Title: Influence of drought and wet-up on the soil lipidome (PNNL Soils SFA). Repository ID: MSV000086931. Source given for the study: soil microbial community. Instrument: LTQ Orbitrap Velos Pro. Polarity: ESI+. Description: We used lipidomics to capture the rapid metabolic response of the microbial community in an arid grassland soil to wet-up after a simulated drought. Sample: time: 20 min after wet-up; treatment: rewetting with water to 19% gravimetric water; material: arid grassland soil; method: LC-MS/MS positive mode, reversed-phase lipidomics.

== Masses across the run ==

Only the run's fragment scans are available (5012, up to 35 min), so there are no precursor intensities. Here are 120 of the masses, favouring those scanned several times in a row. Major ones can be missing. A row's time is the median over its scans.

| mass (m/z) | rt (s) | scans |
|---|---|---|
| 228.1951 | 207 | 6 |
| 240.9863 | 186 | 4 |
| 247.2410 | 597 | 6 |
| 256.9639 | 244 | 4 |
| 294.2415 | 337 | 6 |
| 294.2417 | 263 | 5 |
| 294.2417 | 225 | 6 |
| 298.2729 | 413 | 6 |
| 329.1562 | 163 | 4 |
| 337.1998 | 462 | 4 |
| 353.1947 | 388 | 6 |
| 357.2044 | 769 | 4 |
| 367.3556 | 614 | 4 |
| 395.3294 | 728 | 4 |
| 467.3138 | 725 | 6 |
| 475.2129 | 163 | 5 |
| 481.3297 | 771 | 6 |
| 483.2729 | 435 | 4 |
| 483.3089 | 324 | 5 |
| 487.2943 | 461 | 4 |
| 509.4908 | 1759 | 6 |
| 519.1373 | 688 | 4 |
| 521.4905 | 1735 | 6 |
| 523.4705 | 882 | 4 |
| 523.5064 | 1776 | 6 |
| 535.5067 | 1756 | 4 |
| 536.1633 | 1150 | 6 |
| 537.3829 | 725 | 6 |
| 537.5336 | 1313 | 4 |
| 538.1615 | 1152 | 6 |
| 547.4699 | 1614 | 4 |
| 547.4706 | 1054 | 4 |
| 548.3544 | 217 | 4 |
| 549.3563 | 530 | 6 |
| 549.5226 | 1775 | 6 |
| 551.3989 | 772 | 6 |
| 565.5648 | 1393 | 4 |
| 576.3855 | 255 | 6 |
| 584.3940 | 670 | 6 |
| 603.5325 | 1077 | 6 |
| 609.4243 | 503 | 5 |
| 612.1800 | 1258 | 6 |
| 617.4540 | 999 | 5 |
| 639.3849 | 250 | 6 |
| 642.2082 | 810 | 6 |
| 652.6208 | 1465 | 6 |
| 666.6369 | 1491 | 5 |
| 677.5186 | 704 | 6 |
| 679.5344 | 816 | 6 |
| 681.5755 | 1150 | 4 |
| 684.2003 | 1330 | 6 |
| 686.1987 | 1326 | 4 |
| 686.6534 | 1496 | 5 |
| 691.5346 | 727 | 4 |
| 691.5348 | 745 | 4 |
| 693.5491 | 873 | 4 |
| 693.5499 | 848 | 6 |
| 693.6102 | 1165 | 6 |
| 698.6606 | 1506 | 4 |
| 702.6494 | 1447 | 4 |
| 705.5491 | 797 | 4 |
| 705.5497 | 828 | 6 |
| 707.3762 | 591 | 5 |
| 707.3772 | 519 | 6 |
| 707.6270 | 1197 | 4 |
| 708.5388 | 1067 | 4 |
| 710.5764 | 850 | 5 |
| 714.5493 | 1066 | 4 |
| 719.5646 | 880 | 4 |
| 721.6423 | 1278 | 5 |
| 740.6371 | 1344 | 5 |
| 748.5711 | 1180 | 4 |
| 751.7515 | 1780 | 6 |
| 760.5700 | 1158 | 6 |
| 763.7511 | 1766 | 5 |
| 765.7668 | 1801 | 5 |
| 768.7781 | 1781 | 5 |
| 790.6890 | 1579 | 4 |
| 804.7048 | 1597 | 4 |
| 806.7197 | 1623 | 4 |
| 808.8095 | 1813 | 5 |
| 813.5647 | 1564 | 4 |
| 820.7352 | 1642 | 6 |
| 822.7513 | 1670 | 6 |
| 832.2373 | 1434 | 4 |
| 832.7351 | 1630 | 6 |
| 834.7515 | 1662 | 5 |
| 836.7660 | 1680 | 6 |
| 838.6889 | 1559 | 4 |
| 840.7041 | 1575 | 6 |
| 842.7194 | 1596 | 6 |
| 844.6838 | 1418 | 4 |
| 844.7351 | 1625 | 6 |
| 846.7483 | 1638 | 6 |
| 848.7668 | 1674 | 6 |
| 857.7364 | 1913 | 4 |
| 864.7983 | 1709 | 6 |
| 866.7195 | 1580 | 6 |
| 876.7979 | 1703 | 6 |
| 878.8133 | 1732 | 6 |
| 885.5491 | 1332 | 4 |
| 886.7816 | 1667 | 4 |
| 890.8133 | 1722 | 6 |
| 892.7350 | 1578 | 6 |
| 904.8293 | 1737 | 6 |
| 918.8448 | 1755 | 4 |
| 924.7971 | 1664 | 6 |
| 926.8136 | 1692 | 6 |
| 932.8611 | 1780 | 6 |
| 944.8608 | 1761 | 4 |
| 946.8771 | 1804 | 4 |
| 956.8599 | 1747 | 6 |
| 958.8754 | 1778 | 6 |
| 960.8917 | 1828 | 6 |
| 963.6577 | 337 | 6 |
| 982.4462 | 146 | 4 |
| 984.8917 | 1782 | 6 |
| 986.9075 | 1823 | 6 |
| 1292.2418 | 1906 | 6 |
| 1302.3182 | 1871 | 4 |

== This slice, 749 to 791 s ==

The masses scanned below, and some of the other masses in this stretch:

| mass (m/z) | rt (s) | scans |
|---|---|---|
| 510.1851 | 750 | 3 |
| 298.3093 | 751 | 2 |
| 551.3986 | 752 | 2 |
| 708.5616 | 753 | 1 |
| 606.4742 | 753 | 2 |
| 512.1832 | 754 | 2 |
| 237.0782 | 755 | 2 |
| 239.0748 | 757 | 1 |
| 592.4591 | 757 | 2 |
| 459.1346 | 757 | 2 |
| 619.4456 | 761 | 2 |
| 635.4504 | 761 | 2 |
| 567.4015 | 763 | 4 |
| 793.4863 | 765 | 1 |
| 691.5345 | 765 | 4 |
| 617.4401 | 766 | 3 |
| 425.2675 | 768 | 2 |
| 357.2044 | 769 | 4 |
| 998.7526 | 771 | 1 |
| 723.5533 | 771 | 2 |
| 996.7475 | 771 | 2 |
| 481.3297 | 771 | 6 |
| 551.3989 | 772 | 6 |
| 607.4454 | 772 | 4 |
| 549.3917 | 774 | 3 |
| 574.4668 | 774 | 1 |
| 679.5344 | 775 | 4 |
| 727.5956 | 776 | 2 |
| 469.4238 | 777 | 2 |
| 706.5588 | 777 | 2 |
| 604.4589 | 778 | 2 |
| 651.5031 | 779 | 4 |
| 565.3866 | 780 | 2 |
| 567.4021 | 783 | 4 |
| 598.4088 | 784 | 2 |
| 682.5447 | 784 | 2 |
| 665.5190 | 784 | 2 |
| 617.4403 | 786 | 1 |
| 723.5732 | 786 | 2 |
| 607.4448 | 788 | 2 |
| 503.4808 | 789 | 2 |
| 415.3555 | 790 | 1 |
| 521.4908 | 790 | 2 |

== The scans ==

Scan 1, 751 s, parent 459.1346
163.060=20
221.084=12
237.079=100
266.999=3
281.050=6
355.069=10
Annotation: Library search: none. Formula candidates: C18H27N4O6S2+, score 0.10.

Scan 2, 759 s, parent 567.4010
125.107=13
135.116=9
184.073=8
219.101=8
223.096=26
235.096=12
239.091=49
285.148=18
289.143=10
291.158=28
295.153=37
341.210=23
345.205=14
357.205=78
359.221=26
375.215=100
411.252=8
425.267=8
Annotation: C36H55O5+; most likely C36H54O5 as [M+H]+. No structure assigned. Likely class: Prenol lipids.
Structure candidates for C36H54O5 [M+H]+, most likely first: CCC(C)C(=O)C12C(=O)C3(CC=C(C)CCC=C(C)C)CC(CC(C(C)(C)O)C(CC=C(C)C)(C3=O)C1=O)C2(C)C (6%) | CCC(C)C(=O)C1C(=O)C2(CC=C(C)C)OC(=O)C(CC=C(C)CCC=C(C)C)(CC(CC=C(C)C)C1(C)C)C2=O (4%) | not listed (90%)
Assigned peaks: 425.267: C27H37O4+ | 411.252: C26H35O4+ | 375.215: C22H31O5+ | 359.221: C22H31O4+ | 357.205: C22H29O4+ | 345.205: C21H29O4+ | 341.210: C22H29O3+ | 295.153: C16H23O5+ | 291.158: C17H23O4+ | 289.143: C17H21O4+ | 285.148: C18H21O3+ | 239.091: C12H15O5+ | 235.096: C13H15O4+ | 223.096: C12H15O4+ | 219.101: C13H15O3+ | 135.116: C10H15+

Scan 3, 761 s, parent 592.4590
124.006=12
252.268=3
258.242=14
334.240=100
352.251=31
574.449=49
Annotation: [M+H]+ of C32H65NO6S; a weak lead is CC(C)CCCCCCCCCCCC(O)C(CS(=O)(=O)O)NC(=O)C(O)CCCCCCCCCCC(C)C or something close to it. Likely class: Fatty Acyls.
Structure candidates for C32H65NO6S [M+H]+, most likely first: CC(C)CCCCCCCCCCCC(O)C(CS(=O)(=O)O)NC(=O)C(O)CCCCCCCCCCC(C)C (40%) | CCCCCCCCCCCCCCC(O)C(CS(=O)(=O)O)NC(=O)C(O)CCCCCCCCCCCCC (10%) | not listed (50%)
Assigned peaks: 574.449: C32H64NO5S+ (H2O lost) | 352.251: C17H38NO4S+ | 334.240: C17H36NO3S+ | 258.242: C15H32NO2+ | 124.006: C2H6NO3S+

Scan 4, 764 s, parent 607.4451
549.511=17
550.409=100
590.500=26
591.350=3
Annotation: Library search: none. Formula candidates: C38H59N2O4+, score 0.14.

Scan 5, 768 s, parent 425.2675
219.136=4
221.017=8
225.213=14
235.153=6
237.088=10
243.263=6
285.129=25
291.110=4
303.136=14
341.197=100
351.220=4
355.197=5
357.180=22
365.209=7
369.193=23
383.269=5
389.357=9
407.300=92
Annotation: Ion formula probably C27H37O4+. A better scan would help confirm this. Some main peaks are unassigned, so the spectrum may be mixed.

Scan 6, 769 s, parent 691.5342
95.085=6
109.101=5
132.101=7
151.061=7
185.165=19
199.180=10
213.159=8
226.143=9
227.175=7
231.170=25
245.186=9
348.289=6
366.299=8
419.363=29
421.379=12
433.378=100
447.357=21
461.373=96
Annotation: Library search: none. Formula candidates: C39H71N4O6+, score 0.26; C37H76N2O7P+, score 0.15. By mass alone: 132.101 C6H14NO2+, 109.101 C8H13+, 95.085 C7H11+.

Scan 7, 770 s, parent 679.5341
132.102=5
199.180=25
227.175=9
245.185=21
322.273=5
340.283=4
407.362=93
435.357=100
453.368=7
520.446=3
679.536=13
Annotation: Ion formula probably C38H71N4O6+.
Assigned peaks: 679.536: precursor | 453.368: C26H49N2O4+ | 435.357: C26H47N2O3+ | 407.362: C25H47N2O2+ | 340.283: C20H38NO3+ | 322.273: C20H36NO2+ | 245.185: C12H25N2O3+ | 227.175: C12H23N2O2+ | 199.180: C11H23N2O+ | 132.102: C6H14NO2+

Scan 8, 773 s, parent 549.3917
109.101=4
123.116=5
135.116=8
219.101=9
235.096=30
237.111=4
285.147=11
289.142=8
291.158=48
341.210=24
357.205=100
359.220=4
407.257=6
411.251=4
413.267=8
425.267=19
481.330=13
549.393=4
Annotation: Ion formula probably C36H53O4+.
Assigned peaks: 549.393: precursor | 481.330: C31H45O4+ (C5H8 lost) | 425.267: C27H37O4+ | 413.267: C26H37O4+ | 411.251: C26H35O4+ | 407.257: C27H35O3+ | 359.220: C22H31O4+ | 357.205: C22H29O4+ | 341.210: C22H29O3+ | 291.158: C17H23O4+ | 289.142: C17H21O4+ | 285.147: C18H21O3+ | 237.111: C13H17O4+ | 235.096: C13H15O4+ | 219.101: C13H15O3+ | 135.116: C10H15+ | 123.116: C9H15+ | 109.101: C8H13+

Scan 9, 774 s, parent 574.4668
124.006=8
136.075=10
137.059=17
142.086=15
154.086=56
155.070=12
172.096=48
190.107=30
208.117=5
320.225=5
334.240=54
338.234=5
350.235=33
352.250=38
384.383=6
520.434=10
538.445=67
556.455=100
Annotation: Ion formula probably C32H64NO7+.
Assigned peaks: 556.455: C32H62NO6+ (H2O lost) | 538.445: C32H60NO5+ (2 H2O lost) | 520.434: C32H58NO4+ (3 H2O lost) | 384.383: C24H50NO2+ | 208.117: C8H18NO5+ | 190.107: C8H16NO4+ | 172.096: C8H14NO3+ | 155.070: C8H11O3+ | 154.086: C8H12NO2+ | 142.086: C7H12NO2+ | 137.059: C8H9O2+ | 136.075: C8H10NO+

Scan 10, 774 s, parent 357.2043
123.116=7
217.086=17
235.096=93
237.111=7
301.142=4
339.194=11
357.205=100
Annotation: The ion is C22H29O4+. Possibly formed in the source.
Assigned peaks: 357.205: precursor | 339.194: C22H27O3+ (H2O lost) | 301.142: C18H21O4+ (C4H8 lost) | 237.111: C13H17O4+ | 235.096: C13H15O4+ | 217.086: C13H13O3+ | 123.116: C9H15+

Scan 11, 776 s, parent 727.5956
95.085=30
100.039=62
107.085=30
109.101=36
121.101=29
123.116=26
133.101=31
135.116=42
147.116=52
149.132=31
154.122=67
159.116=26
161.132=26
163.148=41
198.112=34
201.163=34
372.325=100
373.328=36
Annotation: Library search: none. Formula candidates: C45H79N2O5+, score 0.36. By mass alone: 163.148 C12H19+, 161.132 C12H17+, 159.116 C12H15+, 154.122 C9H16NO+, 149.132 C11H17+, 147.116 C11H15+, 135.116 C10H15+, 133.101 C10H13+, 123.116 C9H15+, 121.101 C9H13+, 109.101 C8H13+, 107.085 C8H11+, 100.039 C4H6NO2+, 95.085 C7H11+.

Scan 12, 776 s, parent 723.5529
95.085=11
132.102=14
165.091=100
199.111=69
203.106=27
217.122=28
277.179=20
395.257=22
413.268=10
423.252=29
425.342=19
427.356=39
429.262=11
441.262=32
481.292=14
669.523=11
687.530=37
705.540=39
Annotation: C46H75O6+; most likely C46H74O6 as [M+H]+. No structure assigned.
Assigned peaks: 705.540: C46H73O5+ (H2O lost) | 687.530: C46H71O4+ (2 H2O lost) | 669.523: C46H69O3+ (3 H2O lost) | 481.292: C30H41O5+ | 441.262: C27H37O5+ | 429.262: C26H37O5+ | 427.356: C29H47O2+ | 425.342: C29H45O2+ | 423.252: C27H35O4+ | 413.268: C26H37O4+ | 395.257: C26H35O3+ | 277.179: C17H25O3+ | 217.122: C14H17O2+ | 203.106: C13H15O2+ | 199.111: C14H15O+ | 165.091: C10H13O2+ | 95.085: C7H11+

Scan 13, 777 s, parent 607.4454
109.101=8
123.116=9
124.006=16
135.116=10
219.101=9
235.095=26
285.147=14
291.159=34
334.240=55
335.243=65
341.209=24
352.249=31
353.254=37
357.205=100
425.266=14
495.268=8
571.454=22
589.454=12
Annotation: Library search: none. Formula candidates: C38H59N2O4+, score 0.11. By mass alone: 135.116 C10H15+, 123.116 C9H15+, 109.101 C8H13+.

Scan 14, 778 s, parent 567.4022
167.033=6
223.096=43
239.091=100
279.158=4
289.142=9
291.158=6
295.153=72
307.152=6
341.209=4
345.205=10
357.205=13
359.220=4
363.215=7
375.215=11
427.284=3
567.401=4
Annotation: [M+H]+ of C36H54O5; a weak lead is Furoadhyperforin B, CCC(C)C(=O)C12C(=O)C3=C(OC(C(C)(C)O)C3)C(CC=C(C)C)(CC(CC=C(C)C)C1(C)CCC=C(C)C)C2=O or something close to it.
Assigned peaks: 567.401: precursor | 375.215: C22H31O5+ | 363.215: C21H31O5+ | 357.205: C22H29O4+ | 345.205: C21H29O4+ | 307.152: C17H23O5+ | 295.153: C16H23O5+ | 291.158: C17H23O4+ | 289.142: C17H21O4+ | 279.158: C16H23O4+ | 239.091: C12H15O5+ | 223.096: C12H15O4+ | 167.033: C8H7O4+

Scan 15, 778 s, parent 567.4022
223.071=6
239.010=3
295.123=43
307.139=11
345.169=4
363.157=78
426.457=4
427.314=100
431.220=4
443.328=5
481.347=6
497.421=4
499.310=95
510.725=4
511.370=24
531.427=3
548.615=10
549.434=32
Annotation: Ion formula probably C36H55O5+. A better scan would help confirm this. Some main peaks are unassigned, so the spectrum may be mixed.

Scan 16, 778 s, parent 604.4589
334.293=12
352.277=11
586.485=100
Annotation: The ion is C33H66NO6S+. A better scan would help confirm this. Some main peaks are unassigned, so the spectrum may be mixed.

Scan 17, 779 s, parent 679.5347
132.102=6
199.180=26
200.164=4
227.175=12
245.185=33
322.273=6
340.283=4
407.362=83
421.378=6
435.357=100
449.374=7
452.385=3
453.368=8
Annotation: Ion formula probably C38H71N4O6+.
Assigned peaks: 453.368: C26H49N2O4+ | 449.374: C27H49N2O3+ | 435.357: C26H47N2O3+ | 421.378: C26H49N2O2+ | 407.362: C25H47N2O2+ | 340.283: C20H38NO3+ | 322.273: C20H36NO2+ | 245.185: C12H25N2O3+ | 227.175: C12H23N2O2+ | 200.164: C11H22NO2+ | 199.180: C11H23N2O+ | 132.102: C6H14NO2+

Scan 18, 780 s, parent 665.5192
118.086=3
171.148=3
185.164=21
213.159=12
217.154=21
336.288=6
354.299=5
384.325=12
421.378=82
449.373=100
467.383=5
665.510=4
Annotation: Ion formula probably C37H69N4O6+.
Assigned peaks: 467.383: C27H51N2O4+ | 449.373: C27H49N2O3+ | 421.378: C26H49N2O2+ | 384.325: C26H42NO+ | 354.299: C21H40NO3+ | 336.288: C21H38NO2+ | 217.154: C10H21N2O3+ | 213.159: C11H21N2O2+ | 185.164: C10H21N2O+

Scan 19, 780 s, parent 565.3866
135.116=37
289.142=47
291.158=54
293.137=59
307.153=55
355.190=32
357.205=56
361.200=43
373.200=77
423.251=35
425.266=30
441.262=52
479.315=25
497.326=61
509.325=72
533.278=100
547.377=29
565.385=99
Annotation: C36H53O5+; most likely C36H52O5 as [M+H]+. No structure assigned. Likely class: Prenol lipids.
Assigned peaks: 565.385: precursor | 547.377: C36H51O4+ (H2O lost) | 509.325: C32H45O5+ (C4H8 lost) | 497.326: C31H45O5+ (C5H8 lost) | 479.315: C31H43O4+ (C5H10O lost) | 441.262: C27H37O5+ | 425.266: C27H37O4+ | 423.251: C27H35O4+ | 373.200: C22H29O5+ | 361.200: C21H29O5+ | 357.205: C22H29O4+ | 355.190: C22H27O4+ | 307.153: C17H23O5+ | 293.137: C16H21O5+ | 291.158: C17H23O4+ | 289.142: C17H21O4+ | 135.116: C10H15+

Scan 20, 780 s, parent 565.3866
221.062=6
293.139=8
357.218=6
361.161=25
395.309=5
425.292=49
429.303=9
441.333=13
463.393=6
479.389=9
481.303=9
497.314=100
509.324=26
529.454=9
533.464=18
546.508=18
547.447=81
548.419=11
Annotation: The ion is C36H53O5+. A better scan would help confirm this. Some main peaks are unassigned, so the spectrum may be mixed.

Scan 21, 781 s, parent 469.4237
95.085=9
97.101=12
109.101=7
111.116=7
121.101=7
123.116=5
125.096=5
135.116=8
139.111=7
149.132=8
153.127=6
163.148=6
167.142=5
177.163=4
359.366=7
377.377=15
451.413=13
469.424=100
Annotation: Tentatively the lipid MG 26:1 (C29H56O4, [M+H]+).
Assigned peaks: 469.424: precursor | 451.413: C29H55O3+ (H2O lost) | 377.377: C26H49O+ (C3H8O3 lost) | 359.366: C26H47+ | 177.163: C13H21+ | 167.142: C11H19O+ | 163.148: C12H19+ | 153.127: C10H17O+ | 149.132: C11H17+ | 139.111: C9H15O+ | 135.116: C10H15+ | 125.096: C8H13O+ | 123.116: C9H15+ | 121.101: C9H13+ | 111.116: C8H15+ | 109.101: C8H13+ | 97.101: C7H13+ | 95.085: C7H11+

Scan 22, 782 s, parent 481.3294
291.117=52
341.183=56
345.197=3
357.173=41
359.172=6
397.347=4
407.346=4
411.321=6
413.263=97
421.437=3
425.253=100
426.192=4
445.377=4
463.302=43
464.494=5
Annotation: Ion formula probably C31H45O4+. A better scan would help confirm this. Some main peaks are unassigned, so the spectrum may be mixed.

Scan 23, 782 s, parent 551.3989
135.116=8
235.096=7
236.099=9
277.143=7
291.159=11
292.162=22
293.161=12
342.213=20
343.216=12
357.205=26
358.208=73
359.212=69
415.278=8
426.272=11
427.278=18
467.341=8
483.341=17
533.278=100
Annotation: Ion formula probably C36H53O4+. What was isolated is the M+2 isotope of that ion.

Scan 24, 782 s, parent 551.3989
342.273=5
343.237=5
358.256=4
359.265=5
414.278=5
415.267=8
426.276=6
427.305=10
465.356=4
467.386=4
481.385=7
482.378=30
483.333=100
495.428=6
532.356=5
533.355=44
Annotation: Ion formula probably C36H53O4+. What was isolated is the M+2 isotope of that ion.

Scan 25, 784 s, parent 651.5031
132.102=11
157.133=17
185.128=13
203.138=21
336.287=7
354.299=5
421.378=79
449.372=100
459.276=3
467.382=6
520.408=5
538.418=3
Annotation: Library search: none. Formula: undetermined. By mass alone: 157.133 C8H17N2O+, 132.102 C6H14NO2+.

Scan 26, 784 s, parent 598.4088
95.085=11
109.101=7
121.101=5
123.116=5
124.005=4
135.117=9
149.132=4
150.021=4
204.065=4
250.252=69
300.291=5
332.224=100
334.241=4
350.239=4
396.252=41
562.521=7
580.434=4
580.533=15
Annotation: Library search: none. Formula: undetermined. By mass alone: 135.117 C10H15+, 123.116 C9H15+, 121.101 C9H13+, 109.101 C8H13+, 95.085 C7H11+.

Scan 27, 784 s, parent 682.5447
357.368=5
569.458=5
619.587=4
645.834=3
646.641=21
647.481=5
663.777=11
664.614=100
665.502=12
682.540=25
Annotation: Reads as inorganic or metal-containing ion.

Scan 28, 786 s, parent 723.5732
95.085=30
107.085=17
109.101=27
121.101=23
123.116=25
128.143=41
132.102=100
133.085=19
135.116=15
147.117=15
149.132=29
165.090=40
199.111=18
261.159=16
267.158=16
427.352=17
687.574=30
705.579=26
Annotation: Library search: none. Formula: undetermined. By mass alone: 149.132 C11H17+, 147.117 C11H15+, 135.116 C10H15+, 133.085 C6H13O3+, 132.102 C6H14NO2+, 128.143 C8H18N+, 123.116 C9H15+, 121.101 C9H13+, 109.101 C8H13+, 107.085 C8H11+, 95.085 C7H11+. Commonly read as 133.085 (polyethylene glycol unit), though other structures fit.

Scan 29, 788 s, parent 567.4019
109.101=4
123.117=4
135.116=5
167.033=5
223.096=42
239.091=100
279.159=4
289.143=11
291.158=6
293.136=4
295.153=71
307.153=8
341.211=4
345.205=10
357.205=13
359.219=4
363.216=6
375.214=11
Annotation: [M+H]+ of C36H54O5; a weak lead is Furoadhyperforin B, CCC(C)C(=O)C12C(=O)C3=C(OC(C(C)(C)O)C3)C(CC=C(C)C)(CC(CC=C(C)C)C1(C)CCC=C(C)C)C2=O or something close to it. Likely class: Prenol lipids.
Assigned peaks: 375.214: C22H31O5+ | 363.216: C21H31O5+ | 357.205: C22H29O4+ | 345.205: C21H29O4+ | 307.153: C17H23O5+ | 295.153: C16H23O5+ | 291.158: C17H23O4+ | 289.143: C17H21O4+ | 239.091: C12H15O5+ | 223.096: C12H15O4+ | 167.033: C8H7O4+ | 135.116: C10H15+

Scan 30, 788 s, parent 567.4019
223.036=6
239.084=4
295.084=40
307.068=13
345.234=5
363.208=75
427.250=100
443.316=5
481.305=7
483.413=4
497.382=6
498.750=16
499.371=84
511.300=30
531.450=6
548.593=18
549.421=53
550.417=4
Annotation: The ion is C36H55O5+. A better scan would help confirm this. Some main peaks are unassigned, so the spectrum may be mixed.

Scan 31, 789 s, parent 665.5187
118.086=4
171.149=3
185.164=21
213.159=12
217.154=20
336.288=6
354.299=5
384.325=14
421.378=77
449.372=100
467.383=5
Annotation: Ion formula probably C37H69N4O6+.
Assigned peaks: 467.383: C27H51N2O4+ | 449.372: C27H49N2O3+ | 421.378: C26H49N2O2+ | 384.325: C26H42NO+ | 354.299: C21H40NO3+ | 336.288: C21H38NO2+ | 217.154: C10H21N2O3+ | 213.159: C11H21N2O2+ | 185.164: C10H21N2O+

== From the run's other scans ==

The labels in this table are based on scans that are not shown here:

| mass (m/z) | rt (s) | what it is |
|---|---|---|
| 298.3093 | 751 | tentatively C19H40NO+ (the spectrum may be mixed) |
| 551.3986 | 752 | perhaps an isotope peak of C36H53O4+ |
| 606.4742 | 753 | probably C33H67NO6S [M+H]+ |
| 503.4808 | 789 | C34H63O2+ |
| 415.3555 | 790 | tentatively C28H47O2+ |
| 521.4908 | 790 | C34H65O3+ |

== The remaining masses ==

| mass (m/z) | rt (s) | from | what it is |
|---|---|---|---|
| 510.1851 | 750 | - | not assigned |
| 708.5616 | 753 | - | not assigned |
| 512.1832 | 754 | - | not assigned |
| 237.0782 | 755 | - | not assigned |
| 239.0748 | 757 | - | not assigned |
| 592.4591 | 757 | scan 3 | tentatively CC(C)CCCCCCCCCCCC(O)C(CS(=O)(=O)O)NC(=O)C(O)CCCCCCCCCCC(C)C or an isomer, C32H65NO6S [M+H]+ |
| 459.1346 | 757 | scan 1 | not assigned |
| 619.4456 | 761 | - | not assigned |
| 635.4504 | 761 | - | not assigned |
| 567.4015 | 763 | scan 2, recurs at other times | probably C36H54O5 [M+H]+ (perhaps background, or a peak's tail) |
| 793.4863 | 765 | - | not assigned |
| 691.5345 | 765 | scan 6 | not assigned |
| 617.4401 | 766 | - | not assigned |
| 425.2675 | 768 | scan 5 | tentatively C27H37O4+ (the spectrum may be mixed) |
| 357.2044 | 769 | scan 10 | C22H29O4+ |
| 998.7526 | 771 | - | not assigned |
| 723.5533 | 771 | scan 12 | probably C46H74O6 [M+H]+ |
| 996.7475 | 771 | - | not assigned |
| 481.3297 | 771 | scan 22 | tentatively C31H45O4+ (the spectrum may be mixed) |
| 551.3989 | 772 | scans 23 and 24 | perhaps an isotope peak of C36H53O4+ |
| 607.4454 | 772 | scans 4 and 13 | not assigned |
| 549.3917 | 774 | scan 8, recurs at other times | tentatively C36H53O4+ (perhaps background, or a peak's tail) |
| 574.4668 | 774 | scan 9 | tentatively C32H64NO7+ |
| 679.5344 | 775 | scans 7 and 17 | tentatively C38H71N4O6+ |
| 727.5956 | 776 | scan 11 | not assigned |
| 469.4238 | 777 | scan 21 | tentatively MG 26:1, C29H56O4 [M+H]+ |
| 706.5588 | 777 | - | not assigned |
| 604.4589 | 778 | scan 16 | probably C33H66NO6S+ (the spectrum may be mixed) |
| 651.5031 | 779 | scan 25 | not assigned |
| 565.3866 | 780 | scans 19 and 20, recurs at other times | probably C36H52O5 [M+H]+ (perhaps background, or a peak's tail) |
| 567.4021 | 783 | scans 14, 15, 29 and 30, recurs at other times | tentatively Furoadhyperforin B or an isomer, C36H54O5 [M+H]+ (perhaps background, or a peak's tail) |
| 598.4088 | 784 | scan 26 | not assigned |
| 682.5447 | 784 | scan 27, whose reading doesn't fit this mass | not assigned |
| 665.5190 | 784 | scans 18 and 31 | tentatively C37H69N4O6+ |
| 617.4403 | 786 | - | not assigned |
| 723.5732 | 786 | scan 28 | not assigned |
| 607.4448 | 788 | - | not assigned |